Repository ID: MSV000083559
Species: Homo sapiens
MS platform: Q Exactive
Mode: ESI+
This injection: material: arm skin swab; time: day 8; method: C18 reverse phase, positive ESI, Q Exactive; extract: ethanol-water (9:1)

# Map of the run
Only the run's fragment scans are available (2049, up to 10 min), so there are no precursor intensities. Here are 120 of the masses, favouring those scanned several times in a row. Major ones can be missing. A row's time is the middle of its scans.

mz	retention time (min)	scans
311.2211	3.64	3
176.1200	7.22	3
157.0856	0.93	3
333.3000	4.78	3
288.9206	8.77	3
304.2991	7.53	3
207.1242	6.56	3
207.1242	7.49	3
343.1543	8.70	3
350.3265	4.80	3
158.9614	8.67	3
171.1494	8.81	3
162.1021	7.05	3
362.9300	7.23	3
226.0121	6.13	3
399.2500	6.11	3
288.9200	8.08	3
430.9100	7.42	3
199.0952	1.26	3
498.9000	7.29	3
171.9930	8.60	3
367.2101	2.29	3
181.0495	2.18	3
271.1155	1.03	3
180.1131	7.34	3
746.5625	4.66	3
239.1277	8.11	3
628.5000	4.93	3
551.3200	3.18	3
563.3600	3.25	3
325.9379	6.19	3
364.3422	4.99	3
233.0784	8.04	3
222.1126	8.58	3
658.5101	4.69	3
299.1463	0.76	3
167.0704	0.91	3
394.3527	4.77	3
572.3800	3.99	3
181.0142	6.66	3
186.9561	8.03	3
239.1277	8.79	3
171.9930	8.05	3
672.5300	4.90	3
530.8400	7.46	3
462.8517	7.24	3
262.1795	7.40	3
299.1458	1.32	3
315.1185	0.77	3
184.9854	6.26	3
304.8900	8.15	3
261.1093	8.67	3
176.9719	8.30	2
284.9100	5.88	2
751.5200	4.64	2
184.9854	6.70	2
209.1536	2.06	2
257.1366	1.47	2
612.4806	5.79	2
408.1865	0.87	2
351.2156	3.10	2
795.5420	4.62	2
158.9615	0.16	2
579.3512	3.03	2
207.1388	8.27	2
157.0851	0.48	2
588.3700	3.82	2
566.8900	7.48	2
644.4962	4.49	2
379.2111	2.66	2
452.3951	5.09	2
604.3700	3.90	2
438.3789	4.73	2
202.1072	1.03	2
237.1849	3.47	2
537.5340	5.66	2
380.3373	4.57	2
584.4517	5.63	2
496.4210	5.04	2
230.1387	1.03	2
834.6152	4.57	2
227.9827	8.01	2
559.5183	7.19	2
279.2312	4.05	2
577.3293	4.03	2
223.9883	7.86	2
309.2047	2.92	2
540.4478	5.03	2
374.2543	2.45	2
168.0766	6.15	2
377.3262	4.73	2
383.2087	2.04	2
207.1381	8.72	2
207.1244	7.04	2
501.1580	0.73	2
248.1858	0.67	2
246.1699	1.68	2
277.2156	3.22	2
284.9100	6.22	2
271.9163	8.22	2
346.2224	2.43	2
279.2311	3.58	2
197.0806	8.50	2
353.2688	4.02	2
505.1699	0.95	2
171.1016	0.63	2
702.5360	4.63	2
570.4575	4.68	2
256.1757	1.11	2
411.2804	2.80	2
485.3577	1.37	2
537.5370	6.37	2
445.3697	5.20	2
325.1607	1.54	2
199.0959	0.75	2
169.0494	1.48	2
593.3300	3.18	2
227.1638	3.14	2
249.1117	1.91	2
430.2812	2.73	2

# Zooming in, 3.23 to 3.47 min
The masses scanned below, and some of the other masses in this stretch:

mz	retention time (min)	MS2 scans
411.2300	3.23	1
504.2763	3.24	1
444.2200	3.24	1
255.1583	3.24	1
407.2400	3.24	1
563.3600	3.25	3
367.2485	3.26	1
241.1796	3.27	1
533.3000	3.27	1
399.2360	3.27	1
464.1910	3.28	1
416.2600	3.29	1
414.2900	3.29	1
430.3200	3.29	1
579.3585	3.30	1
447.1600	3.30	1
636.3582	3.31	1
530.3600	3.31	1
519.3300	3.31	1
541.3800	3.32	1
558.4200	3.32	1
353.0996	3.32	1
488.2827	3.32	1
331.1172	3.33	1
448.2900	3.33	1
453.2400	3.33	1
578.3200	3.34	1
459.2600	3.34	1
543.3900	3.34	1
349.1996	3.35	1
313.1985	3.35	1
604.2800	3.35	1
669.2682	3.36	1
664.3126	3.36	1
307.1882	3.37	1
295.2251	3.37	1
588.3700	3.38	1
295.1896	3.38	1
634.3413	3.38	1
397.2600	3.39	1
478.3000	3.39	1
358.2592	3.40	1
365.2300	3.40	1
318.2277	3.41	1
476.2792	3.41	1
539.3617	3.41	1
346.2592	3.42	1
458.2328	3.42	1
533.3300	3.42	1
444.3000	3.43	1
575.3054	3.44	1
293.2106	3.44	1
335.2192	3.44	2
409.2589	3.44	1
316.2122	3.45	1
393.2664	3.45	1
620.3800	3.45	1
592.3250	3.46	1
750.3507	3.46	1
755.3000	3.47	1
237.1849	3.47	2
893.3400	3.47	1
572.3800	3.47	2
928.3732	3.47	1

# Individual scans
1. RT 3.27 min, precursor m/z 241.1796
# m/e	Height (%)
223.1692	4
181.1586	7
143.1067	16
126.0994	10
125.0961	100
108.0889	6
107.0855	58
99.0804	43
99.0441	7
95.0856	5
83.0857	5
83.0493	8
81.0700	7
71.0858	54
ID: C14H25O3+; most likely C14H24O3 as [M+H]+. No structure assigned.
Annotated peaks: 71.0858 C5H11+; 81.0700 C6H9+; 83.0493 C5H7O+; 83.0857 C6H11+; 95.0856 C7H11+; 99.0441 C5H7O2+; 99.0804 C6H11O+; 107.0855 C8H11+; 143.1067 C8H15O2+; 181.1586 C12H21O+; 223.1692 C14H23O2+

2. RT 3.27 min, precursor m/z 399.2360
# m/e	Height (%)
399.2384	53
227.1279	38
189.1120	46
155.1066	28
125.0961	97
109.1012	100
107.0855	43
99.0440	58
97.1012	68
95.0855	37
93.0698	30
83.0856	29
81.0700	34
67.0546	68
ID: C21H35O7+; most likely C21H34O7 as [M+H]+. No structure assigned.
Annotated peaks: 67.0546 C5H7+; 81.0700 C6H9+; 83.0856 C6H11+; 93.0698 C7H9+; 95.0855 C7H11+; 97.1012 C7H13+; 99.0440 C5H7O2+; 107.0855 C8H11+; 109.1012 C8H13+; 155.1066 C9H15O2+; 189.1120 C9H17O4+; 227.1279 C12H19O4+; 399.2384 precursor

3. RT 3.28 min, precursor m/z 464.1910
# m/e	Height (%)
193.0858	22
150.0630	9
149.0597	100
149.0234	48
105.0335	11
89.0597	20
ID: C23H30NO9+; most likely C23H26O9 as [M+NH4]+. No structure assigned. Likely class: Benzene and substituted derivatives.
Annotated peaks: 89.0597 C4H9O2+; 105.0335 C7H5O+; 149.0234 C8H5O3+; 149.0597 C9H9O2+; 193.0858 C11H13O3+
Structure candidates for C23H26O9 [M+NH4]+, most likely first: O=C(OCCOCCOC(=O)c1ccccc1C(=O)OCCOCCO)c1ccccc1 (in silico) (0.23); something else (0.77)

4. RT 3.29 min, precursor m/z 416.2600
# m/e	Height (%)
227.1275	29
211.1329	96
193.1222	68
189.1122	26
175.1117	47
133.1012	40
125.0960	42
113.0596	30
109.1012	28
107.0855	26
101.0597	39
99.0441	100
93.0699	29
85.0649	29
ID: Elutes with scan 2, and together they fit one molecule, C21H34O7, as [M+H]+ there and [M+NH4]+ here. From this scan alone: Fragments with one fitting formula: 133.1012 C10H13+, 109.1012 C8H13+, 107.0855 C8H11+, 93.0699 C7H9+.

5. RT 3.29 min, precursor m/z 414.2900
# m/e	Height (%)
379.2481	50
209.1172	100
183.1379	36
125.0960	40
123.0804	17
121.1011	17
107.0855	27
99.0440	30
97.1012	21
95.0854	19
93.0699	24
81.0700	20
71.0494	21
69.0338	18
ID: Fragments with one fitting formula: 107.0855 C8H11+, 97.1012 C7H13+, 95.0854 C7H11+, 93.0699 C7H9+, 81.0700 C6H9+.

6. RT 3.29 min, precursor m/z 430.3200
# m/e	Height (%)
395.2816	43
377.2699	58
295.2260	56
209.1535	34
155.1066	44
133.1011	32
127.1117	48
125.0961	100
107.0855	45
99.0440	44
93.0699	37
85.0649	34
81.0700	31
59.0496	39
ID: Precursor loses H2O + NH3 to 395.2816. Fragments with one fitting formula: 133.1011 C10H13+, 107.0855 C8H11+, 93.0699 C7H9+, 81.0700 C6H9+, 59.0496 C3H7O+.

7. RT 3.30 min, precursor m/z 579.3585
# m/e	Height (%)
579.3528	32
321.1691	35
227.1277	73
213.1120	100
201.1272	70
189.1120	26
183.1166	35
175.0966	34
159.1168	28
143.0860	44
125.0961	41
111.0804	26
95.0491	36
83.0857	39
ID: Best ion formula, uncertain: C28H52NO11+. The selected precursor is its M+1 isotope peak.

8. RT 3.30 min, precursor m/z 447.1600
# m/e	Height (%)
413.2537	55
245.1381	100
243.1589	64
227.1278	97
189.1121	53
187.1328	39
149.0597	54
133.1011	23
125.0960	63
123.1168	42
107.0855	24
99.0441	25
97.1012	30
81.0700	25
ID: Formula candidates: C18H27N2O11+, score 0.26. Fragments with one fitting formula: 133.1011 C10H13+, 123.1168 C9H15+, 107.0855 C8H11+, 97.1012 C7H13+, 81.0700 C6H9+.

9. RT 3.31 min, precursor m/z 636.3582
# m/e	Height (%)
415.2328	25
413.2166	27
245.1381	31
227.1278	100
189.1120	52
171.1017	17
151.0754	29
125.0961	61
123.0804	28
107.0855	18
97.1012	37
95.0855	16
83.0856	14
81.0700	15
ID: Best ion formula, uncertain: C30H54NO13+.
Annotated peaks: 81.0700 C6H9+; 83.0856 C6H11+; 95.0855 C7H11+; 97.1012 C7H13+; 107.0855 C8H11+; 151.0754 C9H11O2+; 171.1017 C9H15O3+; 189.1120 C9H17O4+; 227.1278 C12H19O4+; 245.1381 C12H21O5+; 413.2166 C21H33O8+; 415.2328 C21H35O8+

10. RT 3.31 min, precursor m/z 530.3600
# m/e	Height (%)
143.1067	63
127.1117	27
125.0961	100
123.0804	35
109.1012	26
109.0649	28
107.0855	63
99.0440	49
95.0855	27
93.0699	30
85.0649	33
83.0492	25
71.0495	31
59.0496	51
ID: Formula candidates: C28H53NO6P+, score 0.44. Fragments with one fitting formula: 109.1012 C8H13+, 107.0855 C8H11+, 95.0855 C7H11+, 93.0699 C7H9+, 59.0496 C3H7O+.

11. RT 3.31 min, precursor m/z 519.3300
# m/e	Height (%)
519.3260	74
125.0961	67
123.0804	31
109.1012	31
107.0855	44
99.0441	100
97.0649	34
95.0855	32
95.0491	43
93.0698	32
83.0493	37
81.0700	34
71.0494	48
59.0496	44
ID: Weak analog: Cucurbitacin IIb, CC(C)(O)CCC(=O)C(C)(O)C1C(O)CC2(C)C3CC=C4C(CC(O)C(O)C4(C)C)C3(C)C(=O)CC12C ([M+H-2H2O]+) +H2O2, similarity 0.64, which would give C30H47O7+. Formula candidates: C30H47O7+, score 0.45. Fragments with one fitting formula: 109.1012 C8H13+, 107.0855 C8H11+, 95.0855 C7H11+, 93.0698 C7H9+, 81.0700 C6H9+, 59.0496 C3H7O+.

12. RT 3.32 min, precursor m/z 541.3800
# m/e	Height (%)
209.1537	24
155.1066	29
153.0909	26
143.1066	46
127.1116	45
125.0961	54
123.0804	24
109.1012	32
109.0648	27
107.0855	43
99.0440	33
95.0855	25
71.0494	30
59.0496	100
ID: Formula candidates: C34H54O3P+, score 0.08. Fragments with one fitting formula: 109.1012 C8H13+, 107.0855 C8H11+, 95.0855 C7H11+, 59.0496 C3H7O+.

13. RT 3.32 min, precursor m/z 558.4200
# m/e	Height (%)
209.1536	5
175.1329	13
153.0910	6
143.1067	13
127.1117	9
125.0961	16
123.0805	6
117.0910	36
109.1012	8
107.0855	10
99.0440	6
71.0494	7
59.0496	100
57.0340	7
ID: C27H56O10, seen as [M+NH4]+; assigned to PPG (9), CC(O)COC(C)COC(C)COC(C)COC(C)COC(C)COC(C)COC(C)COC(C)CO. Likely class: Organooxygen compounds.
Annotated peaks: 57.0340 C3H5O+; 59.0496 C3H7O+; 71.0494 C4H7O+; 99.0440 C5H7O2+; 107.0855 C8H11+; 109.1012 C8H13+; 117.0910 C6H13O2+; 127.1117 C8H15O+; 143.1067 C8H15O2+; 153.0910 C9H13O2+; 175.1329 C9H19O3+; 209.1536 C13H21O2+
Structure candidates for C27H56O10 [M+NH4]+, most likely first: PPG (9), CC(O)COC(C)COC(C)COC(C)COC(C)COC(C)COC(C)COC(C)COC(C)CO (0.91); something else (0.09)

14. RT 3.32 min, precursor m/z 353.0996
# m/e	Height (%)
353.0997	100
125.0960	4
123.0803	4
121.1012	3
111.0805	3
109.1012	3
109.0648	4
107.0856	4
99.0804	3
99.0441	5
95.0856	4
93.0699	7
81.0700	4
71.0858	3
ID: C18H18NaO6+; most likely C18H18O6 as [M+Na]+. No structure assigned. This scan alone may not settle the call.
Annotated peaks: 71.0858 C5H11+; 81.0700 C6H9+; 93.0699 C7H9+; 95.0856 C7H11+; 99.0441 C5H7O2+; 99.0804 C6H11O+; 107.0856 C8H11+; 109.0648 C7H9O+; 109.1012 C8H13+; 111.0805 C7H11O+; 353.0997 precursor

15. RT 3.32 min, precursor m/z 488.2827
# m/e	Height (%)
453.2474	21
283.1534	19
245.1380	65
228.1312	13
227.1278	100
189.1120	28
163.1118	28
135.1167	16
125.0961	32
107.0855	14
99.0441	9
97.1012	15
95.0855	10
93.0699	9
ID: Best ion formula, uncertain: C24H42NO9+. This ion alone may not settle the call.
Annotated peaks: 93.0699 C7H9+; 95.0855 C7H11+; 97.1012 C7H13+; 99.0441 C5H7O2+; 107.0855 C8H11+; 135.1167 C10H15+; 163.1118 C11H15O+; 189.1120 C9H17O4+; 227.1278 C12H19O4+; 245.1380 C12H21O5+; 283.1534 C15H23O5+; 453.2474 C24H37O8+

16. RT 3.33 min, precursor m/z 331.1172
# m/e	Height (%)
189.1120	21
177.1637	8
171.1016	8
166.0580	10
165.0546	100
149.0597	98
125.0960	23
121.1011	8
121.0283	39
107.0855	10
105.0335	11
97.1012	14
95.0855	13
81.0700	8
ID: Appears at about the same time as scan 14, and the two masses fit one molecule, C18H18O6, as [M+Na]+ there and [M+H]+ here. So this ion is probably C18H19O6+.
Annotated peaks: 81.0700 C6H9+; 95.0855 C7H11+; 97.1012 C7H13+; 105.0335 C7H5O+; 107.0855 C8H11+; 121.0283 C7H5O2+; 149.0597 C9H9O2+; 165.0546 C9H9O3+
Structure candidates for C18H18O6 [M+H]+, most likely first: O=C(OCCOCCOC(=O)c1ccc(O)cc1)c1ccccc1 (in silico) (0.15); O=C(OCCOCCOC(=O)c1ccccc1O)c1ccccc1 (in silico) (0.03); something else (0.82)

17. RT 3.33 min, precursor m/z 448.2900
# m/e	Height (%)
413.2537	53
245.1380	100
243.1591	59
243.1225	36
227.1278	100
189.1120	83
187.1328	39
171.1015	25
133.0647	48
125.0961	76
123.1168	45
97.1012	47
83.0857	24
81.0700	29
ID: Best ion formula, uncertain: C22H42NO8+.
Annotated peaks: 81.0700 C6H9+; 83.0857 C6H11+; 97.1012 C7H13+; 123.1168 C9H15+; 133.0647 C9H9O+; 171.1015 C9H15O3+; 187.1328 C10H19O3+; 189.1120 C9H17O4+; 227.1278 C12H19O4+; 243.1225 C12H19O5+; 243.1591 C13H23O4+; 245.1380 C12H21O5+; 413.2537 C22H37O7+

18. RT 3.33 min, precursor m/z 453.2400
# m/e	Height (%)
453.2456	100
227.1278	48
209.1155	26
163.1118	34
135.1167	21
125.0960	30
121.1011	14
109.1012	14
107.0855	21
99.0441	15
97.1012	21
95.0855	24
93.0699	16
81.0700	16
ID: Fragments with one fitting formula: 135.1167 C10H15+, 109.1012 C8H13+, 107.0855 C8H11+, 97.1012 C7H13+, 95.0855 C7H11+, 93.0699 C7H9+, 81.0700 C6H9+.

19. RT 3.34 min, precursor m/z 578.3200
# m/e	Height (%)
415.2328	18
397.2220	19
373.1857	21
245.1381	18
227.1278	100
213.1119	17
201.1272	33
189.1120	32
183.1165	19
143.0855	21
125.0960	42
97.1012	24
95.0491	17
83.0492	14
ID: Best ion formula, uncertain: C27H48NO12+.
Annotated peaks: 83.0492 C5H7O+; 95.0491 C6H7O+; 97.1012 C7H13+; 143.0855 C11H11+; 183.1165 C14H15+; 189.1120 C9H17O4+; 201.1272 C14H17O+; 213.1119 C11H17O4+; 227.1278 C12H19O4+; 245.1381 C12H21O5+; 373.1857 C18H29O8+; 397.2220 C21H33O7+; 415.2328 C21H35O8+

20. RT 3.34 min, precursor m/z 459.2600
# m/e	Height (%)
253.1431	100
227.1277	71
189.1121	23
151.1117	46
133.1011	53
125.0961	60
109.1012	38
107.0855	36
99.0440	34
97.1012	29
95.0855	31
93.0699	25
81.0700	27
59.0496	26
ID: Composition C23H39O9+; not identified further.
Annotated peaks: 59.0496 C3H7O+; 81.0700 C6H9+; 93.0699 C7H9+; 95.0855 C7H11+; 97.1012 C7H13+; 99.0440 C5H7O2+; 107.0855 C8H11+; 109.1012 C8H13+; 133.1011 C10H13+; 151.1117 C10H15O+; 189.1121 C9H17O4+; 227.1277 C12H19O4+; 253.1431 C14H21O4+

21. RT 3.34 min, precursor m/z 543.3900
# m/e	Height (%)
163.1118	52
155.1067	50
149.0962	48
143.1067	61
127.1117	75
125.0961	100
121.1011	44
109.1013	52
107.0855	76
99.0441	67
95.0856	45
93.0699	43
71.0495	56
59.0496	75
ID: Best ion formula, uncertain: C30H55O8+.
Annotated peaks: 59.0496 C3H7O+; 71.0495 C4H7O+; 93.0699 C7H9+; 95.0856 C7H11+; 99.0441 C5H7O2+; 107.0855 C8H11+; 109.1013 C8H13+; 127.1117 C8H15O+; 143.1067 C8H15O2+; 149.0962 C10H13O+; 155.1067 C9H15O2+; 163.1118 C11H15O+
Structure candidates for C30H54O8 [M+H]+, most likely first: CC(C)(O)C1CCC(C)(C2CCC(C)(C(O)CCC(O)C3(C)CCC(C4(C)CCC(C(C)(C)O)O4)O3)O2)O1 (0.07); CC(C)(O)C1CCC(C)(C(O)CCC(C)(O)C2CCC3OC(C4(C)CCC(C(C)(C)O)O4)CCC3(C)O2)O1 (in silico) (0.07); something else (0.86)

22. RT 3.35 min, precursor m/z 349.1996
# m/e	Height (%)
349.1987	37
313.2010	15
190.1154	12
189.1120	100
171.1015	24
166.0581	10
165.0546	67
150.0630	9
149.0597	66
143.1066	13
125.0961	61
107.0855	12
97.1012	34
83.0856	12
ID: Best ion formula, uncertain: C20H29O5+. This scan alone may not settle the call.
Annotated peaks: 83.0856 C6H11+; 97.1012 C7H13+; 107.0855 C8H11+; 143.1066 C8H15O2+; 149.0597 C9H9O2+; 165.0546 C9H9O3+; 171.1015 C9H15O3+; 189.1120 C9H17O4+; 349.1987 precursor

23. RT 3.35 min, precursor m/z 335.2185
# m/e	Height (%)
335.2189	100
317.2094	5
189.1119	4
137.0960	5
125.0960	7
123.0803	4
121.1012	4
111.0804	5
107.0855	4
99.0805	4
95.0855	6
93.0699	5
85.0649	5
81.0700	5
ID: Best ion formula, uncertain: C18H32NaO4+.
Annotated peaks: 81.0700 C6H9+; 85.0649 C5H9O+; 93.0699 C7H9+; 95.0855 C7H11+; 99.0805 C6H11O+; 107.0855 C8H11+; 111.0804 C7H11O+; 137.0960 C9H13O+; 189.1119 C9H17O4+; 317.2094 C18H30NaO3+; 335.2189 precursor

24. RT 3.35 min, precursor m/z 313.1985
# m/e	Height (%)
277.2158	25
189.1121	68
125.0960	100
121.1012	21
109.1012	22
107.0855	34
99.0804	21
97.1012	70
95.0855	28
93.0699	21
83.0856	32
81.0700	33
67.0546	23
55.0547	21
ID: Best ion formula, uncertain: C17H29O5+.
Annotated peaks: 55.0547 C4H7+; 67.0546 C5H7+; 81.0700 C6H9+; 83.0856 C6H11+; 93.0699 C7H9+; 95.0855 C7H11+; 97.1012 C7H13+; 99.0804 C6H11O+; 107.0855 C8H11+; 109.1012 C8H13+; 189.1121 C9H17O4+

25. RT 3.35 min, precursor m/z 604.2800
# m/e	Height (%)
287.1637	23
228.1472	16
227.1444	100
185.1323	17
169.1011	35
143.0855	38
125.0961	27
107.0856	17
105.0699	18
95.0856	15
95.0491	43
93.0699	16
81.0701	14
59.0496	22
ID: Fragments with one fitting formula: 169.1011 C13H13+, 143.0855 C11H11+, 107.0856 C8H11+, 105.0699 C8H9+, 95.0856 C7H11+, 93.0699 C7H9+, 81.0701 C6H9+, 59.0496 C3H7O+.

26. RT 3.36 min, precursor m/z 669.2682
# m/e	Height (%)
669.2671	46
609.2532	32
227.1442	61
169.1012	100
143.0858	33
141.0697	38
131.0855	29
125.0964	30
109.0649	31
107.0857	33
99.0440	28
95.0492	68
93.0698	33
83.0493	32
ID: Best ion formula, uncertain: C30H46NaO15+. This ion alone may not settle the call.
Annotated peaks: 83.0493 C5H7O+; 93.0698 C7H9+; 95.0492 C6H7O+; 99.0440 C5H7O2+; 107.0857 C8H11+; 109.0649 C7H9O+; 131.0855 C10H11+; 141.0697 C11H9+; 143.0858 C11H11+; 169.1012 C13H13+; 227.1442 C16H19O+; 669.2671 precursor

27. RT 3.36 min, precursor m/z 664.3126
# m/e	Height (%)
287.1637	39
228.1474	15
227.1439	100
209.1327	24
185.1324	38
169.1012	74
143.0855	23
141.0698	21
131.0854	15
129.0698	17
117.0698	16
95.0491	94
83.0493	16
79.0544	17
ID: C30H50NO15+; most likely C30H46O15 as [M+NH4]+. No structure assigned. This scan alone may not settle the call.
Annotated peaks: 79.0544 C6H7+; 83.0493 C5H7O+; 95.0491 C6H7O+; 117.0698 C9H9+; 129.0698 C10H9+; 131.0854 C10H11+; 141.0698 C11H9+; 143.0855 C11H11+; 169.1012 C13H13+; 185.1324 C14H17+; 209.1327 C16H17+; 227.1439 C16H19O+; 287.1637 C18H23O3+

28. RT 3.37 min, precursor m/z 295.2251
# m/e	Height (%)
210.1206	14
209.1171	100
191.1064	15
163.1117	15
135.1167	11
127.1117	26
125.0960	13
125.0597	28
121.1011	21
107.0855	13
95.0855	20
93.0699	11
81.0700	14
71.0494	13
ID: C18H31O3+; most likely C18H30O3 as [M+H]+. No structure assigned.
Annotated peaks: 71.0494 C4H7O+; 81.0700 C6H9+; 93.0699 C7H9+; 95.0855 C7H11+; 107.0855 C8H11+; 125.0597 C7H9O2+; 127.1117 C8H15O+; 135.1167 C10H15+; 163.1117 C11H15O+; 209.1171 C12H17O3+

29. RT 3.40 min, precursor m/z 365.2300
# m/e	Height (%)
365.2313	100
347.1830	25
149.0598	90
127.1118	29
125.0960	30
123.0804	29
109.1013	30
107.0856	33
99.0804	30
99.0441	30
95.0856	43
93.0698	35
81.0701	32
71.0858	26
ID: C21H33O5+; most likely C21H32O5 as [M+H]+. No structure assigned.
Annotated peaks: 71.0858 C5H11+; 81.0701 C6H9+; 93.0698 C7H9+; 95.0856 C7H11+; 99.0441 C5H7O2+; 99.0804 C6H11O+; 107.0856 C8H11+; 109.1013 C8H13+; 127.1118 C8H15O+; 149.0598 C9H9O2+; 365.2313 precursor

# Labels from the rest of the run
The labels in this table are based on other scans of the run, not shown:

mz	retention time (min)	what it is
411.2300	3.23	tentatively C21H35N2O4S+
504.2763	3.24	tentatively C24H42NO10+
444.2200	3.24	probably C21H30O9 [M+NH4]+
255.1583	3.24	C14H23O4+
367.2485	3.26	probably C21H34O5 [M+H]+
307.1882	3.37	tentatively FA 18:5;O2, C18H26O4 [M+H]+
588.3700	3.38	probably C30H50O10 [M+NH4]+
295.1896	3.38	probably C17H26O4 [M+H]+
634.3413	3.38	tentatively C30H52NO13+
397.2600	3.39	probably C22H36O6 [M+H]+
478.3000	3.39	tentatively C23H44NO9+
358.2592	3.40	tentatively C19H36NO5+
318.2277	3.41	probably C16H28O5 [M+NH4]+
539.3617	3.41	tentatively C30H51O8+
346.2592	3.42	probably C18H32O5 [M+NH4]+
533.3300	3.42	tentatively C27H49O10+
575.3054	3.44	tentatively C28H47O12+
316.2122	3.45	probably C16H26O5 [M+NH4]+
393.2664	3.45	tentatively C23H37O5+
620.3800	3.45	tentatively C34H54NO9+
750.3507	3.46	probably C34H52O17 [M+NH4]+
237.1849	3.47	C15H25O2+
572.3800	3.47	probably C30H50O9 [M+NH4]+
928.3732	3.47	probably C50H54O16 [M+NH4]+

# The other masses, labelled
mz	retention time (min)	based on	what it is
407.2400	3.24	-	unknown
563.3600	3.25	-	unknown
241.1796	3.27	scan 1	probably C14H24O3 [M+H]+
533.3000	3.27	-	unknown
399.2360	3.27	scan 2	probably C21H34O7 [M+H]+
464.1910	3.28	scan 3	probably C23H26O9 [M+NH4]+
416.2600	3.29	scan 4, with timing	probably [M+NH4]+ of the molecule that gives 399.2360 (C21H34O7)
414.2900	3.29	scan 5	unknown
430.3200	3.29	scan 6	unknown
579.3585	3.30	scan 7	perhaps an isotope peak of C28H52NO11+
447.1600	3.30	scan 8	unknown
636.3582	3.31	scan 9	tentatively C30H54NO13+
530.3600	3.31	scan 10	unknown
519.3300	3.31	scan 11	unknown
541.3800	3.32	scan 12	unknown
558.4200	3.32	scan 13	PPG (9), C27H56O10 [M+NH4]+, usually a lab contaminant
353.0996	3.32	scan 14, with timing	probably [M+Na]+ of the molecule that gives 331.1172 (C18H18O6)
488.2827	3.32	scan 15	tentatively C24H42NO9+
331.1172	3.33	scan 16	probably C18H18O6 [M+H]+
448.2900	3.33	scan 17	tentatively C22H42NO8+
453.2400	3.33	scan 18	unknown
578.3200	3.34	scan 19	tentatively C27H48NO12+
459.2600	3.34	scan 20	C23H39O9+
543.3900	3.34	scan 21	tentatively C30H55O8+
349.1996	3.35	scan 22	tentatively C20H29O5+
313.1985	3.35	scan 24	tentatively C17H29O5+
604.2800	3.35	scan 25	unknown
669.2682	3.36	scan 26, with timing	probably [M+Na]+ of the molecule that gives 664.3126 (C30H46O15)
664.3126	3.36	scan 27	probably C30H46O15 [M+NH4]+
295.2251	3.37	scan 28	probably C18H30O3 [M+H]+
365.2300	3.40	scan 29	probably C21H32O5 [M+H]+
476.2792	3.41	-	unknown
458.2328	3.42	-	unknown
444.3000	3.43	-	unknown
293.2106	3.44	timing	probably [M+H-2H2O]+ of the molecule that gives 346.2592 (C18H32O5)
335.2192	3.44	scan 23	tentatively C18H32NaO4+
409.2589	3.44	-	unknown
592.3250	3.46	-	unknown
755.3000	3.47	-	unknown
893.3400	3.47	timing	probably [M+H-H2O]+ of the molecule that gives 928.3732 (C50H54O16)

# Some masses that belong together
- At 3.27 min, 2 masses probably come from one molecule, C21H34O7: 399.2360 [M+H]+ and 416.2600 [M+NH4]+.
- At 3.33 min, 2 masses probably come from one molecule, C18H18O6: 331.1172 [M+H]+ and 353.0996 [M+Na]+.
- At 3.36 min, 2 masses probably come from one molecule, C30H46O15: 664.3126 [M+NH4]+ and 669.2682 [M+Na]+.
- At 3.42 min, 2 masses probably come from one molecule, C18H32O5: 346.2592 [M+NH4]+ and 293.2106 [M+H-2H2O]+.
- At 3.47 min, 2 masses probably come from one molecule, C50H54O16: 928.3732 [M+NH4]+ and 893.3400 [M+H-H2O]+.